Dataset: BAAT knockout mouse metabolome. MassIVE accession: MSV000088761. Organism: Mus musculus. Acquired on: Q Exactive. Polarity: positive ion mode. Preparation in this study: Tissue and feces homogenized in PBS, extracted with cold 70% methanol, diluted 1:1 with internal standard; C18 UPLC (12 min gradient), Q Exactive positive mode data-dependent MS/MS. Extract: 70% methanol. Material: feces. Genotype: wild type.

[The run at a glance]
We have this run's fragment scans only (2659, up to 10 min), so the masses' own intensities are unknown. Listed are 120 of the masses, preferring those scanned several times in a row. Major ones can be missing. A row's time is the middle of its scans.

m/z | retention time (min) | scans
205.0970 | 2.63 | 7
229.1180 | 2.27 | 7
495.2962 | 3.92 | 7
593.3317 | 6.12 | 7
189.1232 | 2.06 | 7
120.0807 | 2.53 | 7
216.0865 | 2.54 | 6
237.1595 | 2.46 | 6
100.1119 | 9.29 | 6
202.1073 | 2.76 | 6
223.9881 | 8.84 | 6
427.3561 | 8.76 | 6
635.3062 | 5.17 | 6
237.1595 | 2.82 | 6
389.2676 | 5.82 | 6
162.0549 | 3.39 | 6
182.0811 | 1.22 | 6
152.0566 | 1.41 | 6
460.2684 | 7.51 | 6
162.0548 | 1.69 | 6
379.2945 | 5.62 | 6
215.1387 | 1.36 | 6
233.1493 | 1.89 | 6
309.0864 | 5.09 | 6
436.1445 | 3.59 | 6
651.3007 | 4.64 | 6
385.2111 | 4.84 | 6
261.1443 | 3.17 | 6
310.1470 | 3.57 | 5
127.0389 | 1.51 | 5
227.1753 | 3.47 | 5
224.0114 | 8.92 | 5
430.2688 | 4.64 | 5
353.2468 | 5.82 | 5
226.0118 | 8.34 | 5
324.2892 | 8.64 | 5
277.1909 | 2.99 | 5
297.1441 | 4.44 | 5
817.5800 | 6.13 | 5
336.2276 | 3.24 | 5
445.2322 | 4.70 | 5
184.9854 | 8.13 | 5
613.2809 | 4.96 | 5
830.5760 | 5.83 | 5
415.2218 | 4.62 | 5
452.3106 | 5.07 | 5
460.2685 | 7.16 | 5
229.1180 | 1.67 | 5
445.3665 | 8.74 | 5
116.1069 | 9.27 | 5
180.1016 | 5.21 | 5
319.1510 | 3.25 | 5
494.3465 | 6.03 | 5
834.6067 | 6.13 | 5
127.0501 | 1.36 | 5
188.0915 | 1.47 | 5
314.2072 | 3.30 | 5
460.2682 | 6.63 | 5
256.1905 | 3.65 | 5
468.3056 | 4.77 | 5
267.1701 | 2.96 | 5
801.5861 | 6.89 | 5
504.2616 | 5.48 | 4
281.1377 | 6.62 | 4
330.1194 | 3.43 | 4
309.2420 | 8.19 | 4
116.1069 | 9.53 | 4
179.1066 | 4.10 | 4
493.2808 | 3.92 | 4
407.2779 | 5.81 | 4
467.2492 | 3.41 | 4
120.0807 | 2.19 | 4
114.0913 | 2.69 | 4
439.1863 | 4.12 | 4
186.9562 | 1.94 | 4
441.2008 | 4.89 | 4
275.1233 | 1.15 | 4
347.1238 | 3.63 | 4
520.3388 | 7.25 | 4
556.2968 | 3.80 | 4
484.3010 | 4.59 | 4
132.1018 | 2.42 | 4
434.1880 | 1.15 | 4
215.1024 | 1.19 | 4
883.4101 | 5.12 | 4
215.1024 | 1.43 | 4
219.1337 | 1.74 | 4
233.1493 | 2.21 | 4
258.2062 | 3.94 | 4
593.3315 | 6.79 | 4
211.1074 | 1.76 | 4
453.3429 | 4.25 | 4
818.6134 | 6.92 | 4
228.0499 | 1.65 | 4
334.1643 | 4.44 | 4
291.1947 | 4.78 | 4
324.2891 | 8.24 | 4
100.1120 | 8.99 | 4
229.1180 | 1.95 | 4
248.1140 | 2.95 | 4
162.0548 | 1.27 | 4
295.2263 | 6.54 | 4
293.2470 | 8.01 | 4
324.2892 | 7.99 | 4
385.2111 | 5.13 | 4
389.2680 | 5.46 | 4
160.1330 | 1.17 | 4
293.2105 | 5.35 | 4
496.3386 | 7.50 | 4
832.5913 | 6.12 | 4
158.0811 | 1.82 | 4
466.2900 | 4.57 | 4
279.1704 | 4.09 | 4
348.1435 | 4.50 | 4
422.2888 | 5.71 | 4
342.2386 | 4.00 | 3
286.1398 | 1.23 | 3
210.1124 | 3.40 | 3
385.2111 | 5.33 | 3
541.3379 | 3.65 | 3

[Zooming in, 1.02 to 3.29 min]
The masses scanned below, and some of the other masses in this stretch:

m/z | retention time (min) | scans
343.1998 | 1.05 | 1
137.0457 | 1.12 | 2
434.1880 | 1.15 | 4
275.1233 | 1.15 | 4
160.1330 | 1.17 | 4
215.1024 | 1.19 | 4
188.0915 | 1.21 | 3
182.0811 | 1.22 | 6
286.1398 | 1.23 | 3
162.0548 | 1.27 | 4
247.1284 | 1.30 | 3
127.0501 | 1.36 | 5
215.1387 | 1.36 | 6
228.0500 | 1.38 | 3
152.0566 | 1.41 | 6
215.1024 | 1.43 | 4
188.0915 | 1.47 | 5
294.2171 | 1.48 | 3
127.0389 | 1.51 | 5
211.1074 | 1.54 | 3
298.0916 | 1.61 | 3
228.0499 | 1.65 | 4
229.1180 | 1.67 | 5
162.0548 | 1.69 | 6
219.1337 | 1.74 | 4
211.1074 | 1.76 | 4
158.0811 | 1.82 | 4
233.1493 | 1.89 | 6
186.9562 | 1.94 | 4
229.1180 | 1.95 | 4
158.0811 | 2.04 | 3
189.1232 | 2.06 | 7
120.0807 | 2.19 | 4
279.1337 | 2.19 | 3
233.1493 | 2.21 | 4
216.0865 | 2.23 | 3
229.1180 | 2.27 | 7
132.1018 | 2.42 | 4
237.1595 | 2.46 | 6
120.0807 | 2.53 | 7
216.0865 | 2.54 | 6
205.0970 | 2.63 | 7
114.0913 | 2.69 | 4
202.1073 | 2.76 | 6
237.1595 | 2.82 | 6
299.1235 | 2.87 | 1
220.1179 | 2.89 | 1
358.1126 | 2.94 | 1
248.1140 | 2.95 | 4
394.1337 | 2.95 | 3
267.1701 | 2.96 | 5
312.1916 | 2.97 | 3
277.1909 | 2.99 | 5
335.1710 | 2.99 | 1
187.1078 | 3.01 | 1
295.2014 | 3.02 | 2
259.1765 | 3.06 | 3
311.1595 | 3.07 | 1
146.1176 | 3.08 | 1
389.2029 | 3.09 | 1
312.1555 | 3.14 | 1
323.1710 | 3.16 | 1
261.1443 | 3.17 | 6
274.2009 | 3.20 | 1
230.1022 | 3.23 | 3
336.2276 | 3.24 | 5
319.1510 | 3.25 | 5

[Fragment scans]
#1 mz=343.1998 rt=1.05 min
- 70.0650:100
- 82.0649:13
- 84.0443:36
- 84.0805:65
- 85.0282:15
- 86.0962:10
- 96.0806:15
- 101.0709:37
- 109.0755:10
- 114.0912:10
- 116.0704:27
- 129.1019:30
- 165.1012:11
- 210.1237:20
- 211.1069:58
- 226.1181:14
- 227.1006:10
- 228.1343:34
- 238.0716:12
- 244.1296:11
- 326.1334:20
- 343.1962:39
Small ions: 129.1019 C6H13N2O+, 116.0704 C5H10NO2+, 114.0912 C6H12NO+, 109.0755 C6H9N2+, 101.0709 C4H9N2O+, 96.0806 C6H10N+, 86.0962 C5H12N+, 85.0282 C4H5O2+, 84.0805 C5H10N+, 84.0443 C4H6NO+, 82.0649 C5H8N+, 70.0650 C4H8N+.

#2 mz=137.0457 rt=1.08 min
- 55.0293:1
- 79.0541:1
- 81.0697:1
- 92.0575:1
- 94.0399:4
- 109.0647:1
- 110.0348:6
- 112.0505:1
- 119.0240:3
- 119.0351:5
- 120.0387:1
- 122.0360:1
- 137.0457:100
Ion C5H5N4O+, likely [M+H]+ of C5H4N4O; structure open. (p = 0.95).
Chance of each structure for C5H4N4O [M+H]+: Hypoxanthine, Oc1ncnc2nc[nH]c12 (0.34); Allopurinol, Oc1ncnc2n[nH]cc12 (0.08); 3-hydroxyimidazo[4,5-d]pyridazine, On1cnc2cnncc21 (0.06); not listed (0.52)
Peak assignments: m/z 137.0457 C5H5N4O+ (precursor); m/z 119.0351 C5H3N4+ loss of H2O; m/z 110.0348 C4H4N3O+ loss of HCN; m/z 94.0399 C4H4N3+ loss of HNCO; m/z 55.0293 C2H3N2+ loss of C3H2N2O

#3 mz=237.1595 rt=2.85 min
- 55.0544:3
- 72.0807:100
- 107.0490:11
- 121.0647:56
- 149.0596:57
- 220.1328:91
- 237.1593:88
Ion C13H21N2O2+, likely [M+H]+ of C13H20N2O2; structure open. (p = 0.99). Class: Benzene and substituted derivatives.
Chance of each structure for C13H20N2O2 [M+H]+: N-(4-aminobutyl)-3-(2-hydroxyphenyl)propanamide, NCCCCNC(=O)CCc1ccccc1O (0.10); N-(4-aminobutyl)-3-(4-hydroxyphenyl)propanimidic acid, NCCCCNC(=O)CCc1ccc(O)cc1 (0.08); NCCCCNC(=O)CCc1cccc(O)c1 (in silico) (0.03); not listed (0.79)
Peak assignments: m/z 237.1593 C13H21N2O2+ (precursor); m/z 220.1328 C13H18NO2+ loss of NH3; m/z 149.0596 C9H9O2+ loss of C4H12N2; m/z 121.0647 C8H9O+; m/z 107.0490 C7H7O+; m/z 72.0807 C4H10N+

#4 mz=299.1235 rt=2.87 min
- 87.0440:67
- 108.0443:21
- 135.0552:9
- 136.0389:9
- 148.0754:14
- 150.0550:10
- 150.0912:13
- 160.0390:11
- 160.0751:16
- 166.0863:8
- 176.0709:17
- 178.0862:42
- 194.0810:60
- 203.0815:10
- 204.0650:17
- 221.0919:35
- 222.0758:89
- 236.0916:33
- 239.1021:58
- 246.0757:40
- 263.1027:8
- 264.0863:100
The ion is C13H19N2O6+. (p = 0.94).
Peak assignments: m/z 264.0863 C13H14NO5+ loss of H2O + NH3; m/z 263.1027 C13H15N2O4+ loss of 2 H2O; m/z 246.0757 C13H12NO4+ loss of 2 H2O + NH3; m/z 239.1021 C11H15N2O4+ loss of C2H4O2; m/z 236.0916 C12H14NO4+ loss of CH5NO2; m/z 222.0758 C11H12NO4+ loss of C2H7NO2; m/z 221.0919 C11H13N2O3+ loss of C2H6O3; m/z 204.0650 C11H10NO3+; m/z 203.0815 C11H11N2O2+; m/z 194.0810 C10H12NO3+; m/z 178.0862 C10H12NO2+; m/z 176.0709 C10H10NO2+; m/z 166.0863 C9H12NO2+; m/z 160.0751 C10H10NO+; m/z 160.0390 C9H6NO2+; m/z 150.0912 C9H12NO+; m/z 150.0550 C8H8NO2+; m/z 148.0754 C9H10NO+; m/z 136.0389 C7H6NO2+; m/z 135.0552 C7H7N2O+; m/z 108.0443 C6H6NO+; m/z 87.0440 C4H7O2+

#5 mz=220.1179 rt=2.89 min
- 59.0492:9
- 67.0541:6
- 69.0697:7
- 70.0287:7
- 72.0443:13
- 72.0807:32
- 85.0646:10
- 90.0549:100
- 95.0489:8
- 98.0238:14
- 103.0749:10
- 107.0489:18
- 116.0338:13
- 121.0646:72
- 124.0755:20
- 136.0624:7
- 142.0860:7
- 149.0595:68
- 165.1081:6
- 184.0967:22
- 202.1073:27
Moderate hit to pantothenic acid, CC(C)(CO)C(O)C(=O)NCCC(=O)O; C9H17NO5 as [M+H]+. The formula is firmer than the structure. Belongs to Organic oxygen compounds > Organooxygen compounds.
Peak assignments: m/z 202.1073 C9H16NO4+ loss of H2O; m/z 184.0967 C9H14NO3+ loss of 2 H2O; m/z 142.0860 C7H12NO2+ loss of C2H6O3; m/z 124.0755 C7H10NO+; m/z 116.0338 C4H6NO3+; m/z 103.0749 C5H11O2+; m/z 98.0238 C4H4NO2+; m/z 95.0489 C6H7O+; m/z 90.0549 C3H8NO2+; m/z 85.0646 C5H9O+; m/z 72.0443 C3H6NO+; m/z 70.0287 C3H4NO+; m/z 69.0697 C5H9+; m/z 67.0541 C5H7+; m/z 59.0492 C3H7O+

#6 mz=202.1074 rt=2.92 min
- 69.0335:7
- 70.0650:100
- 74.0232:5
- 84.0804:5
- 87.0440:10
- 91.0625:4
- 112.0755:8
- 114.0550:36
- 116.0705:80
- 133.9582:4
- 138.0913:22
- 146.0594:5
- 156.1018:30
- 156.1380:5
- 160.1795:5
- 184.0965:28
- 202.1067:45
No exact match. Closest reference: 3-hydroxybutyroyl 2-aminopentanoic acid, CCCC(NC(=O)CC(C)O)C(=O)O ([M+H]+ 204.1230), shifted by -2.0157 (-H2). Ion C9H16NO4+, neutral C9H15NO4. Probably two fewer hydrogens (one more ring or double bond); the site is not known. Treat the relationship as a lead only.
Peak assignments: m/z 202.1067 C9H16NO4+ (precursor); m/z 184.0965 C9H14NO3+ loss of H2O; m/z 156.1018 C8H14NO2+ loss of CH2O2; m/z 138.0913 C8H12NO+ loss of CH2O2 + H2O; m/z 116.0705 C5H10NO2+ loss of C4H6O2; m/z 114.0550 C5H8NO2+ loss of C4H8O2; m/z 87.0440 C4H7O2+; m/z 74.0232 C2H4NO2+; m/z 70.0650 C4H8N+; m/z 69.0335 C4H5O+

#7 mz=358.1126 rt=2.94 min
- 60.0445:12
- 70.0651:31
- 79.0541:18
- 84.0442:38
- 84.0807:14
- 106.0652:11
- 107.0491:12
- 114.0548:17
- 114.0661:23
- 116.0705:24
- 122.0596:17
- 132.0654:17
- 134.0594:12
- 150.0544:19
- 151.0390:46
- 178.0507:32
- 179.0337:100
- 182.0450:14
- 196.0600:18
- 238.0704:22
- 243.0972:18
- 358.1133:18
The ion is C15H20NO9+. (p = 1.00). Class: Carboxylic acids and derivatives.
Peak assignments: m/z 358.1133 C15H20NO9+ (precursor); m/z 238.0704 C11H12NO5+; m/z 196.0600 C9H10NO4+; m/z 182.0450 C8H8NO4+; m/z 179.0337 C9H7O4+; m/z 151.0390 C8H7O3+; m/z 150.0544 C8H8NO2+; m/z 134.0594 C8H8NO+; m/z 132.0654 C5H10NO3+; m/z 122.0596 C7H8NO+; m/z 116.0705 C5H10NO2+; m/z 114.0548 C5H8NO2+; m/z 107.0491 C7H7O+; m/z 106.0652 C7H8N+; m/z 84.0807 C5H10N+; m/z 84.0442 C4H6NO+; m/z 79.0541 C6H7+; m/z 70.0651 C4H8N+; m/z 60.0445 C2H6NO+

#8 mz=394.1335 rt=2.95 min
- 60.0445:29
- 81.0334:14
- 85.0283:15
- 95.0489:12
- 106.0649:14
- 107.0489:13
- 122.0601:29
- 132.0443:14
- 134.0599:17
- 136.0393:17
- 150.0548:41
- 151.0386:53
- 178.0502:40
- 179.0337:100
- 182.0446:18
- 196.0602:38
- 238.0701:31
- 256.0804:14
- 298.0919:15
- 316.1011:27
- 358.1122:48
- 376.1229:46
The ion is C15H24NO11+. (p = 1.00).
Peak assignments: m/z 376.1229 C15H22NO10+ loss of H2O; m/z 358.1122 C15H20NO9+ loss of 2 H2O; m/z 316.1011 C13H18NO8+ loss of C2H6O3; m/z 298.0919 C13H16NO7+; m/z 256.0804 C11H14NO6+; m/z 196.0602 C9H10NO4+; m/z 182.0446 C8H8NO4+; m/z 179.0337 C9H7O4+; m/z 178.0502 C9H8NO3+; m/z 151.0386 C8H7O3+; m/z 150.0548 C8H8NO2+; m/z 136.0393 C7H6NO2+; m/z 134.0599 C8H8NO+; m/z 132.0443 C8H6NO+; m/z 122.0601 C7H8NO+; m/z 107.0489 C7H7O+; m/z 106.0649 C7H8N+; m/z 95.0489 C6H7O+; m/z 85.0283 C4H5O2+; m/z 81.0334 C5H5O+; m/z 60.0445 C2H6NO+

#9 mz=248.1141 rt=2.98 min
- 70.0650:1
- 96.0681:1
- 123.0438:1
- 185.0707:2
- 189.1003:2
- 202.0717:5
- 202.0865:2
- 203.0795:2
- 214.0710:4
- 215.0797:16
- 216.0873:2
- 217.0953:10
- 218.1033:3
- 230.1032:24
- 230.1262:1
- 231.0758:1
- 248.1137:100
Ion C11H14N5O2+, likely [M+H]+ of C11H13N5O2; structure open. (p = 0.77).
Chance of each structure for C11H13N5O2 [M+H]+: CC(CO)c1cn2c3nc[nH]c3c(=O)n(C)c2n1 (in silico) (0.17); not listed (0.83)
Peak assignments: m/z 248.1137 C11H14N5O2+ (precursor); m/z 230.1032 C11H12N5O+ loss of H2O; m/z 218.1033 C10H12N5O+ loss of CH2O; m/z 217.0953 C10H11N5O+•; m/z 216.0873 C10H10N5O+ loss of CH4O; m/z 215.0797 C10H9N5O+•; m/z 202.0717 C9H8N5O+ loss of C2H6O; m/z 123.0438 C7H7O2+

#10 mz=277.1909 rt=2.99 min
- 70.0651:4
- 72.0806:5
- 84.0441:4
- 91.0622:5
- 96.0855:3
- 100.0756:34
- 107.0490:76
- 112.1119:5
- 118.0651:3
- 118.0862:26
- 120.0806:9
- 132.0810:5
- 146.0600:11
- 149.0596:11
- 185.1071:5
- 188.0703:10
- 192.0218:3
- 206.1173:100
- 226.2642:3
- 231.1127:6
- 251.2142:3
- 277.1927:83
Small ions: 132.0810 C9H10N+, 120.0806 C8H10N+, 118.0862 C5H12NO2+, 112.1119 C7H14N+, 107.0490 C7H7O+, 100.0756 C5H10NO+. Formula candidates: C16H25N2O2+, score 0.32.

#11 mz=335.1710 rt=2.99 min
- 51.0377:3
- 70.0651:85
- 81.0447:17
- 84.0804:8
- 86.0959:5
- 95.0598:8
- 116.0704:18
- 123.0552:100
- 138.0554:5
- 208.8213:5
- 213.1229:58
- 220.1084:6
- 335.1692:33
Ion C16H23N4O4+, likely [M+H]+ of C16H22N4O4; structure open. (p = 0.98). Class: Carboxylic acids and derivatives.
Chance of each structure for C16H22N4O4 [M+H]+: O=C(O)C1CCCN1C(=O)C1CCCN1C(=O)CCc1cnc[nH]1 (in silico) (0.22); not listed (0.78)
Peak assignments: m/z 335.1692 C16H23N4O4+ (precursor); m/z 220.1084 C11H14N3O2+; m/z 213.1229 C10H17N2O3+; m/z 138.0554 C7H8NO2+; m/z 123.0552 C6H7N2O+; m/z 116.0704 C5H10NO2+; m/z 95.0598 C5H7N2+; m/z 86.0959 C5H12N+; m/z 84.0804 C5H10N+; m/z 81.0447 C4H5N2+; m/z 70.0651 C4H8N+

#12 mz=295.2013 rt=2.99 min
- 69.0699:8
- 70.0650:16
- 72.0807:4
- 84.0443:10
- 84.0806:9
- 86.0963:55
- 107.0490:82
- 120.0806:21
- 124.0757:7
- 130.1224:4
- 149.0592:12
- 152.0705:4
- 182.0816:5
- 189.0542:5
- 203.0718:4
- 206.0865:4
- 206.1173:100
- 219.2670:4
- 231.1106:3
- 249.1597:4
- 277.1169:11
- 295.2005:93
The ion is C16H27N2O3+. (p = 0.99).
Peak assignments: m/z 295.2005 C16H27N2O3+ (precursor); m/z 249.1597 C14H21N2O2+ loss of C2H6O; m/z 206.1173 C12H16NO2+ loss of C4H11NO; m/z 182.0816 C9H12NO3+; m/z 149.0592 C9H9O2+; m/z 130.1224 C7H16NO+; m/z 124.0757 C7H10NO+; m/z 120.0806 C8H10N+; m/z 107.0490 C7H7O+; m/z 86.0963 C5H12N+; m/z 84.0806 C5H10N+; m/z 84.0443 C4H6NO+; m/z 72.0807 C4H10N+; m/z 70.0650 C4H8N+; m/z 69.0699 C5H9+

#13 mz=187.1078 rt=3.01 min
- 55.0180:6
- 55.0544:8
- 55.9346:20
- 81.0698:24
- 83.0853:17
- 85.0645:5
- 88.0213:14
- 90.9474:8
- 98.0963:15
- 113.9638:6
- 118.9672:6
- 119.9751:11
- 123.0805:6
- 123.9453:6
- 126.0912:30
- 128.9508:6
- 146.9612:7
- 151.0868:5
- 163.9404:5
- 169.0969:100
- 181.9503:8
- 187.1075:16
Ion C8H15N2O3+, likely [M+H]+ of C8H14N2O3; structure open. (p = 0.90).
Chance of each structure for C8H14N2O3 [M+H]+: 4-(5-methyl-2-oxoimidazolidin-4-yl)butanoic acid, CC1NC(=O)NC1CCCC(=O)O (0.35); 5-(2-oxoimidazolidin-4-yl)pentanoic acid, O=C(O)CCCCC1CNC(=O)N1 (0.04); not listed (0.61)
Peak assignments: m/z 187.1075 C8H15N2O3+ (precursor); m/z 169.0969 C8H13N2O2+ loss of H2O; m/z 151.0868 C8H11N2O+ loss of 2 H2O; m/z 126.0912 C7H12NO+ loss of CH3NO2; m/z 98.0963 C6H12N+ loss of C2H3NO3; m/z 85.0645 C5H9O+; m/z 83.0853 C6H11+; m/z 81.0698 C6H9+; m/z 55.0544 C4H7+; m/z 55.0180 C3H3O+

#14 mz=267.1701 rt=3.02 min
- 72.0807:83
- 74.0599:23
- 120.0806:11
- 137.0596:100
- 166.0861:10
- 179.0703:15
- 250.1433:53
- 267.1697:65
The ion is C14H23N2O3+. (p = 1.00). Class: Phenols.
Peak assignments: m/z 267.1697 C14H23N2O3+ (precursor); m/z 250.1433 C14H20NO3+ loss of NH3; m/z 179.0703 C10H11O3+ loss of C4H12N2; m/z 166.0861 C9H12NO2+; m/z 137.0596 C8H9O2+; m/z 120.0806 C8H10N+; m/z 74.0599 C3H8NO+; m/z 72.0807 C4H10N+

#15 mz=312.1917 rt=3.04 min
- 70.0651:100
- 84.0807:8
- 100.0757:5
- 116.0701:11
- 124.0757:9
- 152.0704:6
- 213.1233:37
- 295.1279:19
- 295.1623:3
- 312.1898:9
Ion C15H26N3O4+, likely [M+H]+ of C15H25N3O4; structure open. (p = 0.98).
Chance of each structure for C15H25N3O4 [M+H]+: NCCCCC(=O)N1CCCC1C(=O)N1CCCC1C(=O)O (in silico) (0.16); Val-pro-pro, CC(C)C(N)C(=O)N1CCCC1C(=O)N1CCCC1C(=O)O (0.08); not listed (0.76)
Peak assignments: m/z 312.1898 C15H26N3O4+ (precursor); m/z 213.1233 C10H17N2O3+ loss of C5H9NO; m/z 152.0704 C8H10NO2+; m/z 124.0757 C7H10NO+; m/z 116.0701 C5H10NO2+; m/z 100.0757 C5H10NO+; m/z 84.0807 C5H10N+; m/z 70.0651 C4H8N+

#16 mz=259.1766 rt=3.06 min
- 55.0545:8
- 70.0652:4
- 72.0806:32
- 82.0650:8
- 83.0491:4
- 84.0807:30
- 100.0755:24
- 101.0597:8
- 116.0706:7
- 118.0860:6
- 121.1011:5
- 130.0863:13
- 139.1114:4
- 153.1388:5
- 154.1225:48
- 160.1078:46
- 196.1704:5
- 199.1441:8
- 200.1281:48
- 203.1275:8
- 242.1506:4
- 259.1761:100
Ion C11H23N4O3+, likely [M+H]+ of C11H22N4O3; structure open. (p = 0.97). Class: Carboxylic acids and derivatives.
Chance of each structure for C11H22N4O3 [M+H]+: CC(C)C(NC(=O)CCCCNC(=N)N)C(=O)O (in silico) (0.18); 5-[5-(diaminomethylideneamino)pentanoylamino]pentanoic acid, NC(N)=NCCCCC(=O)NCCCCC(=O)O (0.04); not listed (0.78)
Peak assignments: m/z 259.1761 C11H23N4O3+ (precursor); m/z 200.1281 C10H18NO3+ loss of CH5N3; m/z 199.1441 C10H19N2O2+ loss of CH4N2O; m/z 160.1078 C6H14N3O2+ loss of C5H9NO; m/z 154.1225 C9H16NO+; m/z 153.1388 C9H17N2+; m/z 139.1114 C9H15O+; m/z 130.0863 C6H12NO2+; m/z 121.1011 C9H13+; m/z 118.0860 C5H12NO2+; m/z 116.0706 C5H10NO2+; m/z 101.0597 C5H9O2+; m/z 100.0755 C5H10NO+; m/z 84.0807 C5H10N+; m/z 83.0491 C5H7O+; m/z 82.0650 C5H8N+; m/z 72.0806 C4H10N+; m/z 70.0652 C4H8N+; m/z 55.0545 C4H7+

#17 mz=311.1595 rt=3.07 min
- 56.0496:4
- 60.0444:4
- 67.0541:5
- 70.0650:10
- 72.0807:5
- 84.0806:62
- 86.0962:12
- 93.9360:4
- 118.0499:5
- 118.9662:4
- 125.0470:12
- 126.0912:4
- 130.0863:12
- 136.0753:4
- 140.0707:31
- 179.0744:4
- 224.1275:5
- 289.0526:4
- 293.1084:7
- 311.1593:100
Ion C15H23N2O5+, likely [M+H]+ of C15H22N2O5; structure open. (p = 0.91). Class: Carboxylic acids and derivatives.
Chance of each structure for C15H22N2O5 [M+H]+: COc1cn(CCCCC(NC(C)=O)C(=O)O)c(C)cc1=O (in silico) (0.07); CCc1c(O)c(=O)ccn1CCCCC(NC(C)=O)C(=O)O (in silico) (0.03); not listed (0.90)
Peak assignments: m/z 311.1593 C15H23N2O5+ (precursor); m/z 224.1275 C12H18NO3+ loss of C3H5NO2; m/z 140.0707 C7H10NO2+; m/z 136.0753 C8H10NO+; m/z 130.0863 C6H12NO2+; m/z 126.0912 C7H12NO+; m/z 125.0470 C6H7NO2+•; m/z 118.0499 C4H8NO3+; m/z 86.0962 C5H12N+; m/z 84.0806 C5H10N+; m/z 72.0807 C4H10N+; m/z 70.0650 C4H8N+; m/z 67.0541 C5H7+; m/z 60.0444 C2H6NO+; m/z 56.0496 C3H6N+

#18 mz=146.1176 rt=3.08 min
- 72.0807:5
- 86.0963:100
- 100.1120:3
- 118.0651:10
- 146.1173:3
The ion is C7H16NO2+. (p = 1.00). Class: Carboxylic acids and derivatives.
Peak assignments: m/z 146.1173 C7H16NO2+ (precursor); m/z 86.0963 C5H12N+ loss of C2H4O2; m/z 72.0807 C4H10N+ loss of C3H6O2

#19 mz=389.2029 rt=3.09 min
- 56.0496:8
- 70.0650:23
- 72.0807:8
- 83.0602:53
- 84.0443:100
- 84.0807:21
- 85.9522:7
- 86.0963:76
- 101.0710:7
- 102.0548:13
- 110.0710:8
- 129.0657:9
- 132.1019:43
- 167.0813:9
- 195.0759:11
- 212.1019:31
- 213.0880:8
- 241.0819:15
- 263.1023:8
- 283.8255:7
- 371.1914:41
Ion C16H29N4O7+, likely [M+H]+ of C16H28N4O7; structure open. (p = 0.99). Class: Carboxylic acids and derivatives.
Chance of each structure for C16H28N4O7 [M+H]+: Gln-Glu-Leu, CC(C)CC(NC(=O)C(CCC(=O)O)NC(=O)C(N)CCC(N)=O)C(=O)O (0.34); Gln-Glu-Ile, CCC(C)C(NC(=O)C(CCC(=O)O)NC(=O)C(N)CCC(N)=O)C(=O)O (0.09); Glu-Gln-Leu, CC(C)CC(NC(=O)C(CCC(N)=O)NC(=O)C(N)CCC(=O)O)C(=O)O (0.08); not listed (0.49)
Peak assignments: m/z 371.1914 C16H27N4O6+ loss of H2O; m/z 263.1023 C13H15N2O4+; m/z 241.0819 C10H13N2O5+; m/z 212.1019 C9H14N3O3+; m/z 195.0759 C9H11N2O3+; m/z 167.0813 C8H11N2O2+; m/z 132.1019 C6H14NO2+; m/z 129.0657 C5H9N2O2+; m/z 110.0710 C5H8N3+; m/z 102.0548 C4H8NO2+; m/z 101.0710 C4H9N2O+; m/z 86.0963 C5H12N+; m/z 84.0807 C5H10N+; m/z 84.0443 C4H6NO+; m/z 83.0602 C4H7N2+; m/z 72.0807 C4H10N+; m/z 70.0650 C4H8N+; m/z 56.0496 C3H6N+

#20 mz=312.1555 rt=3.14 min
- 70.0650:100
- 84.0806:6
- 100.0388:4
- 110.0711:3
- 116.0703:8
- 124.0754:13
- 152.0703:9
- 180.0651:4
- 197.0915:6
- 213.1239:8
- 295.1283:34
Ion C14H22N3O5+, likely [M+H]+ of C14H21N3O5; structure open. (p = 0.95). Class: Carboxylic acids and derivatives.
Chance of each structure for C14H21N3O5 [M+H]+: NC(=O)CCC(=O)N1CCCC1C(=O)N1CCCC1C(=O)O (in silico) (0.21); not listed (0.79)
Peak assignments: m/z 295.1283 C14H19N2O5+ loss of NH3; m/z 213.1239 C10H17N2O3+ loss of C4H5NO2; m/z 197.0915 C9H13N2O3+; m/z 152.0703 C8H10NO2+; m/z 124.0754 C7H10NO+; m/z 116.0703 C5H10NO2+; m/z 84.0806 C5H10N+; m/z 70.0650 C4H8N+

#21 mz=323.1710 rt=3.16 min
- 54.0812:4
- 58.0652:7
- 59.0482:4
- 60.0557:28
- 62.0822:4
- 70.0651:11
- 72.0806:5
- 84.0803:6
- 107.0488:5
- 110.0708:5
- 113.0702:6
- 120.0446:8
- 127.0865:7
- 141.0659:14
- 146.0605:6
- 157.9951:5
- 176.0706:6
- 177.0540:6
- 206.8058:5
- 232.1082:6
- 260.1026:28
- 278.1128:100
The ion is C15H23N4O4+. (p = 0.99).
Peak assignments: m/z 278.1128 C13H16N3O4+ loss of C2H7N; m/z 260.1026 C13H14N3O3+; m/z 232.1082 C12H14N3O2+ loss of C3H9NO2; m/z 177.0540 C10H9O3+; m/z 176.0706 C10H10NO2+; m/z 146.0605 C9H8NO+; m/z 141.0659 C6H9N2O2+; m/z 127.0865 C6H11N2O+; m/z 120.0446 C7H6NO+; m/z 113.0702 C5H9N2O+; m/z 110.0708 C5H8N3+; m/z 107.0488 C7H7O+; m/z 84.0803 C5H10N+; m/z 72.0806 C4H10N+; m/z 70.0651 C4H8N+; m/z 58.0652 C3H8N+

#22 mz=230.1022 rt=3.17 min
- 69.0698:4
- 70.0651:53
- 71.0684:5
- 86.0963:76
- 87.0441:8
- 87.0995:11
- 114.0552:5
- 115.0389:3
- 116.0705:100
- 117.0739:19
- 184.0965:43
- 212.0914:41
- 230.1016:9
Ion C10H16NO5+, likely [M+H]+ of C10H15NO5; structure open. (p = 0.99). Class: Carboxylic acids and derivatives.
Chance of each structure for C10H15NO5 [M+H]+: 1-(4-carboxybutanoyl)pyrrolidine-2-carboxylic acid, O=C(O)CCCC(=O)N1CCCC1C(=O)O (0.16); CC(CC(=O)O)C(=O)N1CCCC1C(=O)O (0.16); 1-[(3R)-3-carboxybutanoyl]pyrrolidine-2-carboxylic acid, CC(CC(=O)N1CCCC1C(=O)O)C(=O)O (0.16); not listed (0.52)
Peak assignments: m/z 230.1016 C10H16NO5+ (precursor); m/z 212.0914 C10H14NO4+ loss of H2O; m/z 184.0965 C9H14NO3+ loss of CH2O2; m/z 116.0705 C5H10NO2+; m/z 114.0552 C5H8NO2+; m/z 87.0441 C4H7O2+; m/z 86.0963 C5H12N+; m/z 70.0651 C4H8N+; m/z 69.0698 C5H9+

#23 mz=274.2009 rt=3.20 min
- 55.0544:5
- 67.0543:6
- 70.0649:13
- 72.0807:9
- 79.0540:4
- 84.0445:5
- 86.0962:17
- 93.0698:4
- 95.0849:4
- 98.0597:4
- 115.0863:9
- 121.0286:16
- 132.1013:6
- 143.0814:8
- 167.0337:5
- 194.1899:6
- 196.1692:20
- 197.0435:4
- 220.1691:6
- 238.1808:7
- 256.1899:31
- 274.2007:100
Ion C14H28NO4+, likely [M+H]+ of C14H27NO4; structure open. (p = 0.84).
Peak assignments: m/z 274.2007 C14H28NO4+ (precursor); m/z 256.1899 C14H26NO3+ loss of H2O; m/z 220.1691 C14H22NO+ loss of 3 H2O; m/z 196.1692 C12H22NO+ loss of C2H6O3; m/z 194.1899 C13H24N+ loss of CH4O4; m/z 132.1013 C6H14NO2+; m/z 121.0286 C7H5O2+; m/z 98.0597 C5H8NO+; m/z 95.0849 C7H11+; m/z 93.0698 C7H9+; m/z 86.0962 C5H12N+; m/z 84.0445 C4H6NO+; m/z 79.0540 C6H7+; m/z 72.0807 C4H10N+; m/z 70.0649 C4H8N+; m/z 67.0543 C5H7+; m/z 55.0544 C4H7+

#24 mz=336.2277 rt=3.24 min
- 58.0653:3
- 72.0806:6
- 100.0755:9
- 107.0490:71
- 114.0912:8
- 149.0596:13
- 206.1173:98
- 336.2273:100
Ion C18H30N3O3+, likely [M+H]+ of C18H29N3O3; structure open. (p = 0.98). Class: Phenols.
Chance of each structure for C18H29N3O3 [M+H]+: CC(=O)NCCCCNCCCNC(=O)CCc1ccc(O)cc1 (in silico) (0.20); CC(=O)NCCCNCCCCNC(=O)CCc1ccc(O)cc1 (in silico) (0.03); not listed (0.77)
Peak assignments: m/z 336.2273 C18H30N3O3+ (precursor); m/z 206.1173 C12H16NO2+; m/z 149.0596 C9H9O2+; m/z 114.0912 C6H12NO+; m/z 107.0490 C7H7O+; m/z 100.0755 C5H10NO+; m/z 72.0806 C4H10N+

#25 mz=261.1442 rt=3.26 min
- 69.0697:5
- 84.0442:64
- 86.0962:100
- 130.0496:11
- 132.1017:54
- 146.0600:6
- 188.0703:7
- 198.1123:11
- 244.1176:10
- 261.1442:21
[M+H]+ of gamma-Glutamylleucine (C11H20N2O5); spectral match. CC(C)CC(N=C(O)CCC(N)C(=O)O)C(=O)O A positional isomer or stereoisomer could give the same spectrum. Class: Organic acids and derivatives > Carboxylic acids and derivatives.
Peak assignments: m/z 261.1442 C11H21N2O5+ (precursor); m/z 244.1176 C11H18NO5+ loss of NH3; m/z 198.1123 C10H16NO3+ loss of CH5NO2; m/z 132.1017 C6H14NO2+; m/z 130.0496 C5H8NO3+; m/z 86.0962 C5H12N+; m/z 84.0442 C4H6NO+

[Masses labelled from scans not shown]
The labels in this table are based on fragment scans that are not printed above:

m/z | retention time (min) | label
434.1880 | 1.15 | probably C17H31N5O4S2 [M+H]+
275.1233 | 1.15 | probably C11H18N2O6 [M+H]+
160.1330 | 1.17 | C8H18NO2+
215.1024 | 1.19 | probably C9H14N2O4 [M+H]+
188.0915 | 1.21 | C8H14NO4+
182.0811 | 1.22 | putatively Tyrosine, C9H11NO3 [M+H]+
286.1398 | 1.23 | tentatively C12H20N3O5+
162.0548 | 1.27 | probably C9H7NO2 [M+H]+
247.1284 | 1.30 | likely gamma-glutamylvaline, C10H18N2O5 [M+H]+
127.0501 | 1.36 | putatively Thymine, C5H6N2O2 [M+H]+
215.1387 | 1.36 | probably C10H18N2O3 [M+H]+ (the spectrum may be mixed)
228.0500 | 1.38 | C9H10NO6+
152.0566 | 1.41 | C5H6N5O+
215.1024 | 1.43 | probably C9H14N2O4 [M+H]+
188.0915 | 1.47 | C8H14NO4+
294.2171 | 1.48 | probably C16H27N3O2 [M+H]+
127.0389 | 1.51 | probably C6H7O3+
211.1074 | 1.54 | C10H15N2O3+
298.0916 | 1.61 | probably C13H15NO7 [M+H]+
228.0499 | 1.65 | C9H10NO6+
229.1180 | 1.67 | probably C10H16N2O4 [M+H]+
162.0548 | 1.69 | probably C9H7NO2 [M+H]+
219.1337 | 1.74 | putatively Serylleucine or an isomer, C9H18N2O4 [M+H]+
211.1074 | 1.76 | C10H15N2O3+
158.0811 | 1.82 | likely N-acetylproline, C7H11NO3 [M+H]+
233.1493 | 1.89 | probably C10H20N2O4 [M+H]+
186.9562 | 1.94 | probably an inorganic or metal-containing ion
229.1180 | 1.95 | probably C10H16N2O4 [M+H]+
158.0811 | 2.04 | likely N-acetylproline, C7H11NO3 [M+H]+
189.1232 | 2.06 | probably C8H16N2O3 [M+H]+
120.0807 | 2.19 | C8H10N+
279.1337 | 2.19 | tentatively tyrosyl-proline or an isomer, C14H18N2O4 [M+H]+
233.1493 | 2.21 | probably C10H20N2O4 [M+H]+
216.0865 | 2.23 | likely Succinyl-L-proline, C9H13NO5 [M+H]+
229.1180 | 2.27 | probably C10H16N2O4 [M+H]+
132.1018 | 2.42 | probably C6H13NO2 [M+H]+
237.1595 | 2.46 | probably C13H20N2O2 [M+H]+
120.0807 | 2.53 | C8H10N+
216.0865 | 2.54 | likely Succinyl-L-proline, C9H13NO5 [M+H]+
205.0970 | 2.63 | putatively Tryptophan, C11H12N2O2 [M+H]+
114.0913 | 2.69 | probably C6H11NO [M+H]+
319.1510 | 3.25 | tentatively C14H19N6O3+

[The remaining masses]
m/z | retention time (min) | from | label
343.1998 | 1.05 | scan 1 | unlabelled
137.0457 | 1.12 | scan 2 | probably C5H4N4O [M+H]+
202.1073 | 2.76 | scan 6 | probably C9H15NO4 [M+H]+
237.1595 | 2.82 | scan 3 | probably C13H20N2O2 [M+H]+
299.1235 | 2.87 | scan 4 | C13H19N2O6+
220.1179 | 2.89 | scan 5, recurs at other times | tentatively pantothenic acid or an isomer, C9H17NO5 [M+H]+ (perhaps background, or a peak's tail)
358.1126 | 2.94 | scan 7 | C15H20NO9+
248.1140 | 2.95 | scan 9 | probably C11H13N5O2 [M+H]+
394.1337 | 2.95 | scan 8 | C15H24NO11+
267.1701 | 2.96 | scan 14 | C14H23N2O3+
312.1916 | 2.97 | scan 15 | probably C15H25N3O4 [M+H]+
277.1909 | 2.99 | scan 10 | unlabelled
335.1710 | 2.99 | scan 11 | probably C16H22N4O4 [M+H]+
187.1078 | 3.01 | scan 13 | probably C8H14N2O3 [M+H]+
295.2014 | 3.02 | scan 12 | C16H27N2O3+
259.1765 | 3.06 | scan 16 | probably C11H22N4O3 [M+H]+
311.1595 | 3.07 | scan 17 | probably C15H22N2O5 [M+H]+
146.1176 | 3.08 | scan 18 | C7H16NO2+
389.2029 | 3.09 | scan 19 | probably C16H28N4O7 [M+H]+
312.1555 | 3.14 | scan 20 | probably C14H21N3O5 [M+H]+
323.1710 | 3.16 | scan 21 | C15H23N4O4+
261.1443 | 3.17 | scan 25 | putatively gamma-Glutamylleucine or an isomer, C11H20N2O5 [M+H]+
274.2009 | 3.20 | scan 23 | probably C14H27NO4 [M+H]+
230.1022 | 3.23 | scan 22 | probably C10H15NO5 [M+H]+
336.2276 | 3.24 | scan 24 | probably C18H29N3O3 [M+H]+